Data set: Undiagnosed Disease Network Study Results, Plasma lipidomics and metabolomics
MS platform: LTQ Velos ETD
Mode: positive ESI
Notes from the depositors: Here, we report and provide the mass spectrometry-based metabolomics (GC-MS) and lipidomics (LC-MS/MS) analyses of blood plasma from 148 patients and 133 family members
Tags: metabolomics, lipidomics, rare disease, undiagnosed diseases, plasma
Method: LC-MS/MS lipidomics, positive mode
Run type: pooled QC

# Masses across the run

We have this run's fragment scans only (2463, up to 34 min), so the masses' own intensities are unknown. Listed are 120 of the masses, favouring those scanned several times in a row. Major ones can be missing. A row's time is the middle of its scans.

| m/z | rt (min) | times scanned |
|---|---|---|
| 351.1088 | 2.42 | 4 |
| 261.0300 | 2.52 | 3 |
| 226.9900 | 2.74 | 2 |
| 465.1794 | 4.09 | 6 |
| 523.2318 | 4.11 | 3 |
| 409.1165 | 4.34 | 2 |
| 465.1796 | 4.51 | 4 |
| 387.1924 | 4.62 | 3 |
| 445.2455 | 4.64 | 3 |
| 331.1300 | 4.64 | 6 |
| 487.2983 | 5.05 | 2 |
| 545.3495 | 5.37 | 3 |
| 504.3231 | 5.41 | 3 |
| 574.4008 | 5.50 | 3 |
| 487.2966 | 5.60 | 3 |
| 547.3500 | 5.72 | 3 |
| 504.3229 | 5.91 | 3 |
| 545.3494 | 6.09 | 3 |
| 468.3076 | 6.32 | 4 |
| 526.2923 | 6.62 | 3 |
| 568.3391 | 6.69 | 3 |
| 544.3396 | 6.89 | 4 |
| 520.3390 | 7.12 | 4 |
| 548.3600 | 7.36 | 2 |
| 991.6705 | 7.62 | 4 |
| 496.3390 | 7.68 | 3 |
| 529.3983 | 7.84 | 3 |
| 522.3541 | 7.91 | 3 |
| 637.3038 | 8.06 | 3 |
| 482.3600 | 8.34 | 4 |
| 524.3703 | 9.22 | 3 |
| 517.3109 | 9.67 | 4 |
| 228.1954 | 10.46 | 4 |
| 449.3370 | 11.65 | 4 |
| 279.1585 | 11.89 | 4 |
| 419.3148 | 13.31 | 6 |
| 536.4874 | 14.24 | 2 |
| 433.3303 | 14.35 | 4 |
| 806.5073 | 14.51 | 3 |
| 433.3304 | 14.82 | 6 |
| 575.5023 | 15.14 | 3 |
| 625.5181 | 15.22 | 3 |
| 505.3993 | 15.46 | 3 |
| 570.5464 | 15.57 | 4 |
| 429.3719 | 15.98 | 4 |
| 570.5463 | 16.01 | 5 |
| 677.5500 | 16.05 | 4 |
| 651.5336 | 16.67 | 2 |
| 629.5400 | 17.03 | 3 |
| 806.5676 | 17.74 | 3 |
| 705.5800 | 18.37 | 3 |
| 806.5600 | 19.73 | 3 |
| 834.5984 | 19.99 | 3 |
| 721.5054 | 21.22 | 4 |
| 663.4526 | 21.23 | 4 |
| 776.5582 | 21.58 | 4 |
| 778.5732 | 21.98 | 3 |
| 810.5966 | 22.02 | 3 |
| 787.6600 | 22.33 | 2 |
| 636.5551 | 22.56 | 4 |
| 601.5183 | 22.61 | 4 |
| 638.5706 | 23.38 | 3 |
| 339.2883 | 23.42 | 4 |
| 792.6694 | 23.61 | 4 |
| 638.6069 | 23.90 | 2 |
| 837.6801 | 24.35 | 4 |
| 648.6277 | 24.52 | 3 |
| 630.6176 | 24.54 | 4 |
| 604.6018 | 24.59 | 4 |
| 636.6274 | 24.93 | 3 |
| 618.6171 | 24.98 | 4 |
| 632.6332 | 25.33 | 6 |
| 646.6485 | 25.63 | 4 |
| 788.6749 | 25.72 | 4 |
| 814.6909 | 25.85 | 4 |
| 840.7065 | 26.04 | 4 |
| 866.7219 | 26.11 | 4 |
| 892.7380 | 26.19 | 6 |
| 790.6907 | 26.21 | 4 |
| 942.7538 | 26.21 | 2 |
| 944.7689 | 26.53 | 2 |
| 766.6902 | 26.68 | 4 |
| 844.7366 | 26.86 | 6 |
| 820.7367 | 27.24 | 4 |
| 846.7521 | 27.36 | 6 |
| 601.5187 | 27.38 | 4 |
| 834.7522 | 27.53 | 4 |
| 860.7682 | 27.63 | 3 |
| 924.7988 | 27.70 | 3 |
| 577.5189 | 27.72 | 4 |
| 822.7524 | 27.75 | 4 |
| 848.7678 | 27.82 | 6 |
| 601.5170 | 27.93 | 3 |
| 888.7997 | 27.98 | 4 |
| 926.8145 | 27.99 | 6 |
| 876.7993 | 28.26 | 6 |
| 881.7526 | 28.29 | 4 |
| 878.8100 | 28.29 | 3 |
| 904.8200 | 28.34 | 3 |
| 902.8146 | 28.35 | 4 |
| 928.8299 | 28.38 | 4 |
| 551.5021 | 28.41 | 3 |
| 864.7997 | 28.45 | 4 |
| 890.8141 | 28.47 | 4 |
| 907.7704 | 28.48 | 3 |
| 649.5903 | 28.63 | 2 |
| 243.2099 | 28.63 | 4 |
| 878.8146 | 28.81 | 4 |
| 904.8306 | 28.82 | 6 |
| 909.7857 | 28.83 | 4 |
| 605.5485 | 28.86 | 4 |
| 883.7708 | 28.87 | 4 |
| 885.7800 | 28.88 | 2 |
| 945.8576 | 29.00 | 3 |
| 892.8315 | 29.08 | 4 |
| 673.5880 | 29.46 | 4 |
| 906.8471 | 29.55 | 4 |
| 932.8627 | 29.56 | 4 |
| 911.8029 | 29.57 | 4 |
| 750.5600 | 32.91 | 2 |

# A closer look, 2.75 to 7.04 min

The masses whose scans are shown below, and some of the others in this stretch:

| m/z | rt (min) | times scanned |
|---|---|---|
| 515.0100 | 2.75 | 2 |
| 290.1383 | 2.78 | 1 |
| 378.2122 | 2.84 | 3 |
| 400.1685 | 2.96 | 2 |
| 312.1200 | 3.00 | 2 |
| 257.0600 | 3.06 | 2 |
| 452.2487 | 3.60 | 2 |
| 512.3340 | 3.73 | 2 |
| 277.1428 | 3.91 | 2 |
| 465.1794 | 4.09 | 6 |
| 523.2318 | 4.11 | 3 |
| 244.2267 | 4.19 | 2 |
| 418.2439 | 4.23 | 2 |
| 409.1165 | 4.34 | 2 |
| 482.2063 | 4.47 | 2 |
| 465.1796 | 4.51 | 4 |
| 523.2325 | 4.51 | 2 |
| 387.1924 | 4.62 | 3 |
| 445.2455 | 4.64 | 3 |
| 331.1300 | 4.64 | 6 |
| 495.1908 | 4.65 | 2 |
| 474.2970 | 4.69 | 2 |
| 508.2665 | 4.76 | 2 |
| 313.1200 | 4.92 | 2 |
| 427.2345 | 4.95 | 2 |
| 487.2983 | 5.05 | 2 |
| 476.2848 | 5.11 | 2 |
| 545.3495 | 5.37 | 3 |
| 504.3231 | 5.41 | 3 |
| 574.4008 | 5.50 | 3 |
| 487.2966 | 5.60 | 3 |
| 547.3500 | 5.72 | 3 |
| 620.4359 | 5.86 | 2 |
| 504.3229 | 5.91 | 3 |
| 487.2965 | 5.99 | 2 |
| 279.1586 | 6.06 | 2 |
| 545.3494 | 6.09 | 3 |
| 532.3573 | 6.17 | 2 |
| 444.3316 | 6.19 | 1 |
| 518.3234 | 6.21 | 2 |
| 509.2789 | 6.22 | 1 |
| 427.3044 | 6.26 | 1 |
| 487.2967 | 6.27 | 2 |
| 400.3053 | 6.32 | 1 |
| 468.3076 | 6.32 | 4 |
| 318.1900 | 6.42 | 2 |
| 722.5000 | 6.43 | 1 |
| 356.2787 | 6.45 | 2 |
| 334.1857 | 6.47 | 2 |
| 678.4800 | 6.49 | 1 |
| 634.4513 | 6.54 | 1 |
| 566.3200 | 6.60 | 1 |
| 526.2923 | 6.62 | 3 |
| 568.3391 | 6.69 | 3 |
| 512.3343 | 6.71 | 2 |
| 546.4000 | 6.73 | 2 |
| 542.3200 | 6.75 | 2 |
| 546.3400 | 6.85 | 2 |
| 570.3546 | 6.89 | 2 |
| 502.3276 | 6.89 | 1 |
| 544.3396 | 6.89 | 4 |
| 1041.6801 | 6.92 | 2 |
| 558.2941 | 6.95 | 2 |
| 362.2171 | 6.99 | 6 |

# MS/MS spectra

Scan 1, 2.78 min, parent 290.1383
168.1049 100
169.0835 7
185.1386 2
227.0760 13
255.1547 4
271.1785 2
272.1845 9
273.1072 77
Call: Tentative composition C16H20NO4+. This scan alone may not settle the call. Much of the strong signal is not assigned to this ion.

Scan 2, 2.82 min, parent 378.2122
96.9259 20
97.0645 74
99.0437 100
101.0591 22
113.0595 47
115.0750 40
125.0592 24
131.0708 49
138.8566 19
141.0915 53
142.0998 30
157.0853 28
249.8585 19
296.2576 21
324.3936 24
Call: Tentative composition C17H32NO8+. This ion alone may not settle the call. Estimated probability 0.63.
Peaks: m/z 97.0645 C6H9O+ | m/z 99.0437 C5H7O2+ | m/z 101.0591 C5H9O2+ | m/z 113.0595 C6H9O2+ | m/z 115.0750 C6H11O2+ | m/z 125.0592 C7H9O2+ | m/z 131.0708 C6H11O3+ | m/z 141.0915 C8H13O2+ | m/z 157.0853 C8H13O3+

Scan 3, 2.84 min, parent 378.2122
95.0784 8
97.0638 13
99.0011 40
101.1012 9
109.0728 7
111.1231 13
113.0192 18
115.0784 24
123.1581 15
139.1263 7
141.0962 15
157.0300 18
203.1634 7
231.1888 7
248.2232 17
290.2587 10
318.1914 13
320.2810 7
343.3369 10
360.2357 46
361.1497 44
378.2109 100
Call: Precursor loses C2H4O2 to 318.1914.

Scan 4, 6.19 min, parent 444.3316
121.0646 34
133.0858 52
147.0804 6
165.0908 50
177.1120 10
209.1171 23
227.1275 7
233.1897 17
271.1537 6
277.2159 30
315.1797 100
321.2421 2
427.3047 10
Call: Likely CC(C)(C)CC(C)(C)c1ccc(OCCOCCOCCOCCOCCO)cc1 (C24H42O6, [M+NH4]+). Estimated probability 0.71. Likely class: Benzene and substituted derivatives.
Peaks: m/z 121.0646 C8H9O+ | m/z 147.0804 C10H11O+ | m/z 165.0908 C10H13O2+ | m/z 209.1171 C12H17O3+ | m/z 227.1275 C12H19O4+ | m/z 233.1897 C16H25O+ (piece *CCOc1ccc(C(C)(C)CC(C)(C)C)cc1) | m/z 271.1537 C14H23O5+ | m/z 315.1797 C16H27O6+ (piece *c1ccc(OCCOCCOCCOCCOCCO)cc1) | m/z 427.3047 C24H43O6+ (loss of NH3)
Ranked candidates for C24H42O6 [M+NH4]+: CC(C)(C)CC(C)(C)c1ccc(OCCOCCOCCOCCOCCO)cc1, p=71% | CCCCCC(C)(C)c1ccc(OCCOCCOCCOCCOCCO)cc1, p=4% | none of these, p=25%

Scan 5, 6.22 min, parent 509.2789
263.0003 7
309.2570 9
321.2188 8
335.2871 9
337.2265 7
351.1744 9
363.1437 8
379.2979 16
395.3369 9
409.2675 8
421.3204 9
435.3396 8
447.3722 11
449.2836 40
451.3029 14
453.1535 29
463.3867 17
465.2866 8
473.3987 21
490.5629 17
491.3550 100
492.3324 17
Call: Tentative composition C29H43NaO4P+. This ion alone may not settle the call.

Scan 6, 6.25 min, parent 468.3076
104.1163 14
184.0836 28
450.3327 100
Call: The ion is C22H47NO7P+. This scan alone may not settle the call. Much of the strong signal is not assigned to this ion.

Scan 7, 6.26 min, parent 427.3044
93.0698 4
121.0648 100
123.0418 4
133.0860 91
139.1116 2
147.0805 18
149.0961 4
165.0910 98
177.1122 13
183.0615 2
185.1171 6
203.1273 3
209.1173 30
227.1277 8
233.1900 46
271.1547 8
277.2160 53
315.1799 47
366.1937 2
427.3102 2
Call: Elutes with scan 4, and the two masses fit one molecule, C24H42O6, as [M+NH4]+ there and [M+H]+ here. [M+H]+ of C24H42O6; best candidate, uncertain: CC(C)(C)CC(C)(C)c1ccc(OCCOCCOCCOCCOCCO)cc1. Estimated probability 0.69. Likely class: Benzene and substituted derivatives.
Peaks: m/z 93.0698 C7H9+ | m/z 121.0648 C8H9O+ | m/z 147.0805 C10H11O+ | m/z 165.0910 C10H13O2+ | m/z 185.1171 C10H17O3+ | m/z 209.1173 C12H17O3+ | m/z 227.1277 C12H19O4+ | m/z 233.1900 C16H25O+ | m/z 271.1547 C14H23O5+ | m/z 277.2160 C18H29O2+ | m/z 315.1799 C16H27O6+ | m/z 427.3102 C24H43O6+ (precursor)
Ranked candidates for C24H42O6 [M+H]+: CC(C)(C)CC(C)(C)c1ccc(OCCOCCOCCOCCOCCO)cc1, p=69% | CCCCCC(C)(C)c1ccc(OCCOCCOCCOCCOCCO)cc1, p=4% | none of these, p=27%

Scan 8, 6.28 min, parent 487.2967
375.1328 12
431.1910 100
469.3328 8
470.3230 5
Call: The ion is C29H44O4P+. This scan alone may not settle the call. Much of the strong signal is not assigned to this ion.

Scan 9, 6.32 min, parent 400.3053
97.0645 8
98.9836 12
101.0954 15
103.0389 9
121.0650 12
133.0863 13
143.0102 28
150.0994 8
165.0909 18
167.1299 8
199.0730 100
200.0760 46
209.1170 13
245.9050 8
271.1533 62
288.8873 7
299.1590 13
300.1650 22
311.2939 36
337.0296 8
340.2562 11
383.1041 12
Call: The ion is C22H42NO5+.

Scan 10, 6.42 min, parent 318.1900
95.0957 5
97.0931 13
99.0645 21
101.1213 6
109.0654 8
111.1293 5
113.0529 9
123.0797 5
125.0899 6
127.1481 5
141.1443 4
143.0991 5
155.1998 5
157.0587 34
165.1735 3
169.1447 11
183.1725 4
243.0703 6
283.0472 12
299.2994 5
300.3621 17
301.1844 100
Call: The ion is C15H28NO6+. This scan alone may not settle the call. Much of the strong signal is not assigned to this ion.

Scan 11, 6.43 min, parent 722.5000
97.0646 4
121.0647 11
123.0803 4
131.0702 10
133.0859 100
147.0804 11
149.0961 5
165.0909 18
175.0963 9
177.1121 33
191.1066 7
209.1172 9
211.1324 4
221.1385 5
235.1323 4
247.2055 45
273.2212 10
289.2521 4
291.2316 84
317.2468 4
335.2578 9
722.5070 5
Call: Tentatively CCCCCCCCCc1ccc(OCCOCCOCCOCCOCCOCCOCCOCCOCCOCCOCCO)cc1 or a related isomer (C37H68O12, [M+NH4]+). Estimated probability 0.53. Likely class: Phenol ethers.
Peaks: m/z 121.0647 C8H9O+ | m/z 123.0803 C8H11O+ | m/z 131.0702 C6H11O3+ | m/z 133.0859 C6H13O3+ | m/z 147.0804 C10H11O+ | m/z 149.0961 C10H13O+ | m/z 165.0909 C10H13O2+ | m/z 175.0963 C8H15O4+ | m/z 177.1121 C8H17O4+ | m/z 191.1066 C12H15O2+ | m/z 209.1172 C12H17O3+ | m/z 221.1385 C10H21O5+ | m/z 235.1323 C14H19O3+ | m/z 247.2055 C17H27O+ | m/z 273.2212 C19H29O+ | m/z 291.2316 C19H31O2+ | m/z 335.2578 C21H35O3+ | m/z 722.5070 C37H72NO12+ (precursor)
Ranked candidates for C37H68O12 [M+NH4]+: CCCCCCCCCc1ccc(OCCOCCOCCOCCOCCOCCOCCOCCOCCOCCOCCO)cc1, p=39% | CCCCCCC(C)(C)c1ccc(OCCOCCOCCOCCOCCOCCOCCOCCOCCOCCOCCO)cc1, p=5% | CCC(C)CCC(CC)c1ccc(OCCOCCOCCOCCOCCOCCOCCOCCOCCOCCOCCO)cc1, p=5% | CCCCCC(C)(CC)c1ccc(OCCOCCOCCOCCOCCOCCOCCOCCOCCOCCOCCO)cc1, p=4% | none of these, p=47%

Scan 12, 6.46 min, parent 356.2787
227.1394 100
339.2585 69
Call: The ion is C20H38NO4+. This scan alone may not settle the call. Much of the strong signal is not assigned to this ion.

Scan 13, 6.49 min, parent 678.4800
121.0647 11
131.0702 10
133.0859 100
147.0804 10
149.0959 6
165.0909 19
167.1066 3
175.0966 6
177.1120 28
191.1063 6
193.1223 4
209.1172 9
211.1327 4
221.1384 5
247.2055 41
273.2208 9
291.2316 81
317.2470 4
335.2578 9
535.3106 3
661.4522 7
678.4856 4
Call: Tentatively CCCCCCCCCc1ccc(OCCOCCOCCOCCOCCOCCOCCOCCOCCOCCO)cc1 or a related isomer (C35H64O11, [M+NH4]+). Estimated probability 0.53. Likely class: Phenol ethers.
Peaks: m/z 121.0647 C8H9O+ | m/z 131.0702 C6H11O3+ | m/z 133.0859 C6H13O3+ | m/z 147.0804 C10H11O+ | m/z 149.0959 C10H13O+ | m/z 165.0909 C10H13O2+ | m/z 175.0966 C8H15O4+ | m/z 177.1120 C8H17O4+ | m/z 191.1063 C12H15O2+ | m/z 209.1172 C12H17O3+ | m/z 211.1327 C12H19O3+ | m/z 221.1384 C10H21O5+ | m/z 247.2055 C17H27O+ | m/z 273.2208 C19H29O+ | m/z 291.2316 C19H31O2+ | m/z 317.2470 C21H33O2+ | m/z 335.2578 C21H35O3+ | m/z 661.4522 C35H65O11+ (loss of NH3) | m/z 678.4856 C35H68NO11+ (precursor)
Ranked candidates for C35H64O11 [M+NH4]+: CCCCCCCCCc1ccc(OCCOCCOCCOCCOCCOCCOCCOCCOCCOCCO)cc1, p=34% | CC(C)CC(C)CC(C)c1ccc(OCCOCCOCCOCCOCCOCCOCCOCCOCCOCCO)cc1, p=6% | CCC(C)CCC(CC)c1ccc(OCCOCCOCCOCCOCCOCCOCCOCCOCCOCCO)cc1, p=6% | CCCCCCC(C)(C)c1ccc(OCCOCCOCCOCCOCCOCCOCCOCCOCCOCCO)cc1, p=4% | CC(C)CCCCCCc1ccc(OCCOCCOCCOCCOCCOCCOCCOCCOCCOCCO)cc1, p=3% | none of these, p=47%

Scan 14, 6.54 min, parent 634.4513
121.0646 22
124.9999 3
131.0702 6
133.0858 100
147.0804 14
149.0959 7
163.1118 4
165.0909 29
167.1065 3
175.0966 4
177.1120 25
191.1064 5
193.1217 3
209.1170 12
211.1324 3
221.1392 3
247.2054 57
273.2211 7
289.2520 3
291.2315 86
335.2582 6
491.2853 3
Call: [M+NH4]+ of C33H60O10; best candidate, uncertain: Nonoxynol-9, CCCCCCCCCc1ccc(OCCOCCOCCOCCOCCOCCOCCOCCOCCO)cc1. Estimated probability 0.52. Likely class: Phenol ethers.
Peaks: m/z 121.0646 C8H9O+ | m/z 131.0702 C6H11O3+ | m/z 133.0858 C6H13O3+ | m/z 147.0804 C10H11O+ | m/z 149.0959 C10H13O+ | m/z 163.1118 C11H15O+ | m/z 165.0909 C10H13O2+ | m/z 177.1120 C8H17O4+ | m/z 191.1064 C12H15O2+ | m/z 209.1170 C12H17O3+ | m/z 247.2054 C17H27O+ | m/z 273.2211 C19H29O+ | m/z 291.2315 C19H31O2+ | m/z 335.2582 C21H35O3+
Ranked candidates for C33H60O10 [M+NH4]+: Nonoxynol-9, CCCCCCCCCc1ccc(OCCOCCOCCOCCOCCOCCOCCOCCOCCO)cc1, p=52% | CCC(C)CCC(CC)c1ccc(OCCOCCOCCOCCOCCOCCOCCOCCOCCO)cc1, p=7% | CCC(C)CC(C)(CC)c1ccc(OCCOCCOCCOCCOCCOCCOCCOCCOCCO)cc1, p=6% | CCCCCCC(C)(C)c1ccc(OCCOCCOCCOCCOCCOCCOCCOCCOCCO)cc1, p=5% | none of these, p=30%

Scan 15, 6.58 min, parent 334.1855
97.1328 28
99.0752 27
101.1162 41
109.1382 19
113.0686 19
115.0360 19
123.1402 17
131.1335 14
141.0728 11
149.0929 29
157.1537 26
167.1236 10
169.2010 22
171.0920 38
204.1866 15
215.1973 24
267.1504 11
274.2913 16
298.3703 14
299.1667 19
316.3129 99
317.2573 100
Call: The ion is C15H28NO7+. This scan alone may not settle the call. Much of the strong signal is not assigned to this ion.

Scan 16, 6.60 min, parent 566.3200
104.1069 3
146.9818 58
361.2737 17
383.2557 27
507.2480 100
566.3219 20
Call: Probably LPC 20:4, C28H50NO7P, as [M+Na]+. Estimated probability 0.85.
Peaks: m/z 146.9818 C2H5NaO4P+ | m/z 361.2737 C23H37O3+ | m/z 507.2480 C25H41NaO7P+ (loss of C3H9N) | m/z 566.3219 C28H50NNaO7P+ (precursor)

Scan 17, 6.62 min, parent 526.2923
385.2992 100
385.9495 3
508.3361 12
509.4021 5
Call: The ion is C27H45NO7P+. This scan alone may not settle the call.

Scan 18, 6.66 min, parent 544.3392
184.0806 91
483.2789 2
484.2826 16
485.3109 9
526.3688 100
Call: The ion is C28H51NO7P+. This scan alone may not settle the call.

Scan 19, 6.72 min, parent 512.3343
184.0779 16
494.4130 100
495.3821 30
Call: Tentative composition C24H51NO8P+. Much of the strong signal is not assigned to this ion.

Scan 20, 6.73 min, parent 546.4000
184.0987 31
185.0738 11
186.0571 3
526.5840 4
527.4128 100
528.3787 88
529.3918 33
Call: Tentative composition C29H56NO8+. This scan alone may not settle the call. Much of the strong signal is not assigned to this ion.

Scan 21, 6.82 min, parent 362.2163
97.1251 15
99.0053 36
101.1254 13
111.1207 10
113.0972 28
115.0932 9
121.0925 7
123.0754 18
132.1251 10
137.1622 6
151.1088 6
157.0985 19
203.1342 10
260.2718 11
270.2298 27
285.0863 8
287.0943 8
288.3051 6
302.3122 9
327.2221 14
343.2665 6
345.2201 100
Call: The ion is C17H32NO7+. This scan alone may not settle the call.

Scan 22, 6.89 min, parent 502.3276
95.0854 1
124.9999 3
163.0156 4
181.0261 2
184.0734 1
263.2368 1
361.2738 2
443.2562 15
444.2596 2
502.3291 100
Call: Tentative composition C26H49NO6P+. Estimated probability 0.88.
Peaks: m/z 124.9999 C2H6O4P+ | m/z 163.0156 C5H8O4P+ | m/z 181.0261 C5H10O5P+ | m/z 184.0734 C5H15NO4P+ | m/z 361.2738 C23H37O3+ | m/z 443.2562 C23H40O6P+ (loss of C3H9N) | m/z 502.3291 C26H49NO6P+ (precursor)

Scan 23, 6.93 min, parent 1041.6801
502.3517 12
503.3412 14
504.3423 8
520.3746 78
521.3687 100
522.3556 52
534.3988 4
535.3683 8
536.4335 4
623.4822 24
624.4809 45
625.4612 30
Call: Tentative composition C52H101N2O14P2+. The selected precursor is its M+2 isotope peak.

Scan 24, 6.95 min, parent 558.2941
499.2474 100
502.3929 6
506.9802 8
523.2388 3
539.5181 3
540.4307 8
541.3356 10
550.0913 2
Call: Probably LPC 18:2, C26H50NO7P, as [M+K]+. This ion alone may not settle the call. Estimated probability 0.74.

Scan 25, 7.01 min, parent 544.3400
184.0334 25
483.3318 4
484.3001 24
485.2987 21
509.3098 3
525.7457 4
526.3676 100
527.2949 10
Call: The ion is C28H51NO7P+. This scan alone may not settle the call. Much of the strong signal is not assigned to this ion.

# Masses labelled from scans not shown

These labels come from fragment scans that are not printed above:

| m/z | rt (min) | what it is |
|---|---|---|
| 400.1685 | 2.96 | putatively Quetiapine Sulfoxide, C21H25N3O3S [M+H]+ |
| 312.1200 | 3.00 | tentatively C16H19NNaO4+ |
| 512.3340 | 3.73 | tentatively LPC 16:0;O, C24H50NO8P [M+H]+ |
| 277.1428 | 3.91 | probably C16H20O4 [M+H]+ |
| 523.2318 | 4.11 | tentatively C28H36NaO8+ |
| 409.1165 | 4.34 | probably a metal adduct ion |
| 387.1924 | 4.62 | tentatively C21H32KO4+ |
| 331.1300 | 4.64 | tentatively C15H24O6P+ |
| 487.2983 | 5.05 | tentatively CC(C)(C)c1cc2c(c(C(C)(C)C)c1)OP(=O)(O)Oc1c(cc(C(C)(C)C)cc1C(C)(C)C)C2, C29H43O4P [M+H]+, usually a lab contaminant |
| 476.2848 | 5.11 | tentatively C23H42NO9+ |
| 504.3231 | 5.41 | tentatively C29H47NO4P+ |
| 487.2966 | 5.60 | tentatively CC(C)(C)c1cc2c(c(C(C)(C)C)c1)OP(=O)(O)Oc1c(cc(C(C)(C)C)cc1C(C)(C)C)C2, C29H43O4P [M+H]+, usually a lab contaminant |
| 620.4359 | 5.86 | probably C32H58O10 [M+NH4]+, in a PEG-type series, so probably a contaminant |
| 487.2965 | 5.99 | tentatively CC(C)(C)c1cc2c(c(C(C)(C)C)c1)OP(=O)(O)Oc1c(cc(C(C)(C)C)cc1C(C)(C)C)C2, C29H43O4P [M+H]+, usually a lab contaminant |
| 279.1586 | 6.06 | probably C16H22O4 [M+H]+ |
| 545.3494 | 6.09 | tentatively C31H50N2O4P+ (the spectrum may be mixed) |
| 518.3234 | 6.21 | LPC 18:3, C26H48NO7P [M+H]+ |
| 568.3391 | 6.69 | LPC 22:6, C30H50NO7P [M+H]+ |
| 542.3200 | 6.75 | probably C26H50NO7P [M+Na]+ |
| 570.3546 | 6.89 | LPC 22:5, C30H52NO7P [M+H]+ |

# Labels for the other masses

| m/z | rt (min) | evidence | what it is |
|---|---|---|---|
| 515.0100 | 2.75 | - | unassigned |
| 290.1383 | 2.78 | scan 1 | tentatively C16H20NO4+ (the spectrum may be mixed) |
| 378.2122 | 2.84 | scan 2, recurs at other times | tentatively C17H32NO8+ (perhaps background, or a peak's tail) |
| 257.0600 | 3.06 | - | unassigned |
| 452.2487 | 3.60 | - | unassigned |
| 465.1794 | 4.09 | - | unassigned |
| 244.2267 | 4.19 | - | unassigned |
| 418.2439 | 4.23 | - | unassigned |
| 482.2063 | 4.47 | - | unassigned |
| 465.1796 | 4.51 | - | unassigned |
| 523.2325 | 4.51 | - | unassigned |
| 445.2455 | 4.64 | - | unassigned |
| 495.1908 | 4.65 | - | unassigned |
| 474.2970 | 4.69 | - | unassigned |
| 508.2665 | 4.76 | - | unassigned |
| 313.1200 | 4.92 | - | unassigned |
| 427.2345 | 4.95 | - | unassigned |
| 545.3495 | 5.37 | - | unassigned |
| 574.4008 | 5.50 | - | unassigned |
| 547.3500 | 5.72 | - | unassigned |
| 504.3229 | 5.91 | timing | probably [M+NH4]+ of the molecule that gives 487.2965 (C29H43O4P), usually a lab contaminant |
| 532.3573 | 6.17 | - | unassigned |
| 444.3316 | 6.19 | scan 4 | likely CC(C)(C)CC(C)(C)c1ccc(OCCOCCOCCOCCOCCO)cc1, C24H42O6 [M+NH4]+, usually a lab contaminant |
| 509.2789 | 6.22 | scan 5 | tentatively C29H43NaO4P+ |
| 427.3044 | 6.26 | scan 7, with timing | probably [M+H]+ of the molecule that gives 444.3316 (likely CC(C)(C)CC(C)(C)c1ccc(OCCOCCOCCOCCOCCO)cc1), usually a lab contaminant |
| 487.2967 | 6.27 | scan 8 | probably C29H44O4P+ (the spectrum may be mixed) |
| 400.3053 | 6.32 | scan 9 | probably C22H42NO5+ |
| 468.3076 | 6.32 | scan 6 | probably C22H47NO7P+ (the spectrum may be mixed) |
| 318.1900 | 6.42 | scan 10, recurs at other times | probably C15H28NO6+ (the spectrum may be mixed) (perhaps background, or a peak's tail) |
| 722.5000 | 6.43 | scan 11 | tentatively CCCCCCCCCc1ccc(OCCOCCOCCOCCOCCOCCOCCOCCOCCOCCOCCO)cc1 or an isomer, C37H68O12 [M+NH4]+, usually a lab contaminant |
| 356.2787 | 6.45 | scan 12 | probably C20H38NO4+ (the spectrum may be mixed) |
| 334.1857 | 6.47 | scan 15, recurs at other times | probably C15H28NO7+ (the spectrum may be mixed) (perhaps background, or a peak's tail) |
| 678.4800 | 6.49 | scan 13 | tentatively CCCCCCCCCc1ccc(OCCOCCOCCOCCOCCOCCOCCOCCOCCOCCO)cc1 or an isomer, C35H64O11 [M+NH4]+, usually a lab contaminant |
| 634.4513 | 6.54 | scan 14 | tentatively Nonoxynol-9, C33H60O10 [M+NH4]+, usually a lab contaminant |
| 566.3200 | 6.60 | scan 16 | likely LPC 20:4, C28H50NO7P [M+Na]+ |
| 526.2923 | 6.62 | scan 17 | probably C27H45NO7P+ |
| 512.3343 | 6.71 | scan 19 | tentatively C24H51NO8P+ (the spectrum may be mixed) |
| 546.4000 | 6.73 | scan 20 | tentatively C29H56NO8+ (the spectrum may be mixed) |
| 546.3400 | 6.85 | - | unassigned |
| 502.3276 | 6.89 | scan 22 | tentatively C26H49NO6P+ |
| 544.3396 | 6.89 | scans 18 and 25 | probably C28H51NO7P+ |
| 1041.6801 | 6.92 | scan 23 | perhaps an isotope peak of C52H101N2O14P2+ |
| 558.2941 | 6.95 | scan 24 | likely LPC 18:2, C26H50NO7P [M+K]+ |
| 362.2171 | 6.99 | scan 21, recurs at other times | probably C17H32NO7+ (perhaps background, or a peak's tail) |

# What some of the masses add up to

- At 5.99 min, 2 masses probably come from one molecule, tentatively CC(C)(C)c1cc2c(c(C(C)(C)C)c1)OP(=O)(O)Oc1c(cc(C(C)(C)C)cc1C(C)(C)C)C2 (C29H43O4P), usually a lab contaminant: 487.2965 [M+H]+ and 504.3229 [M+NH4]+.
- At 6.19 min, 2 masses probably come from one molecule, likely CC(C)(C)CC(C)(C)c1ccc(OCCOCCOCCOCCOCCO)cc1 (C24H42O6), usually a lab contaminant: 444.3316 [M+NH4]+ and 427.3044 [M+H]+.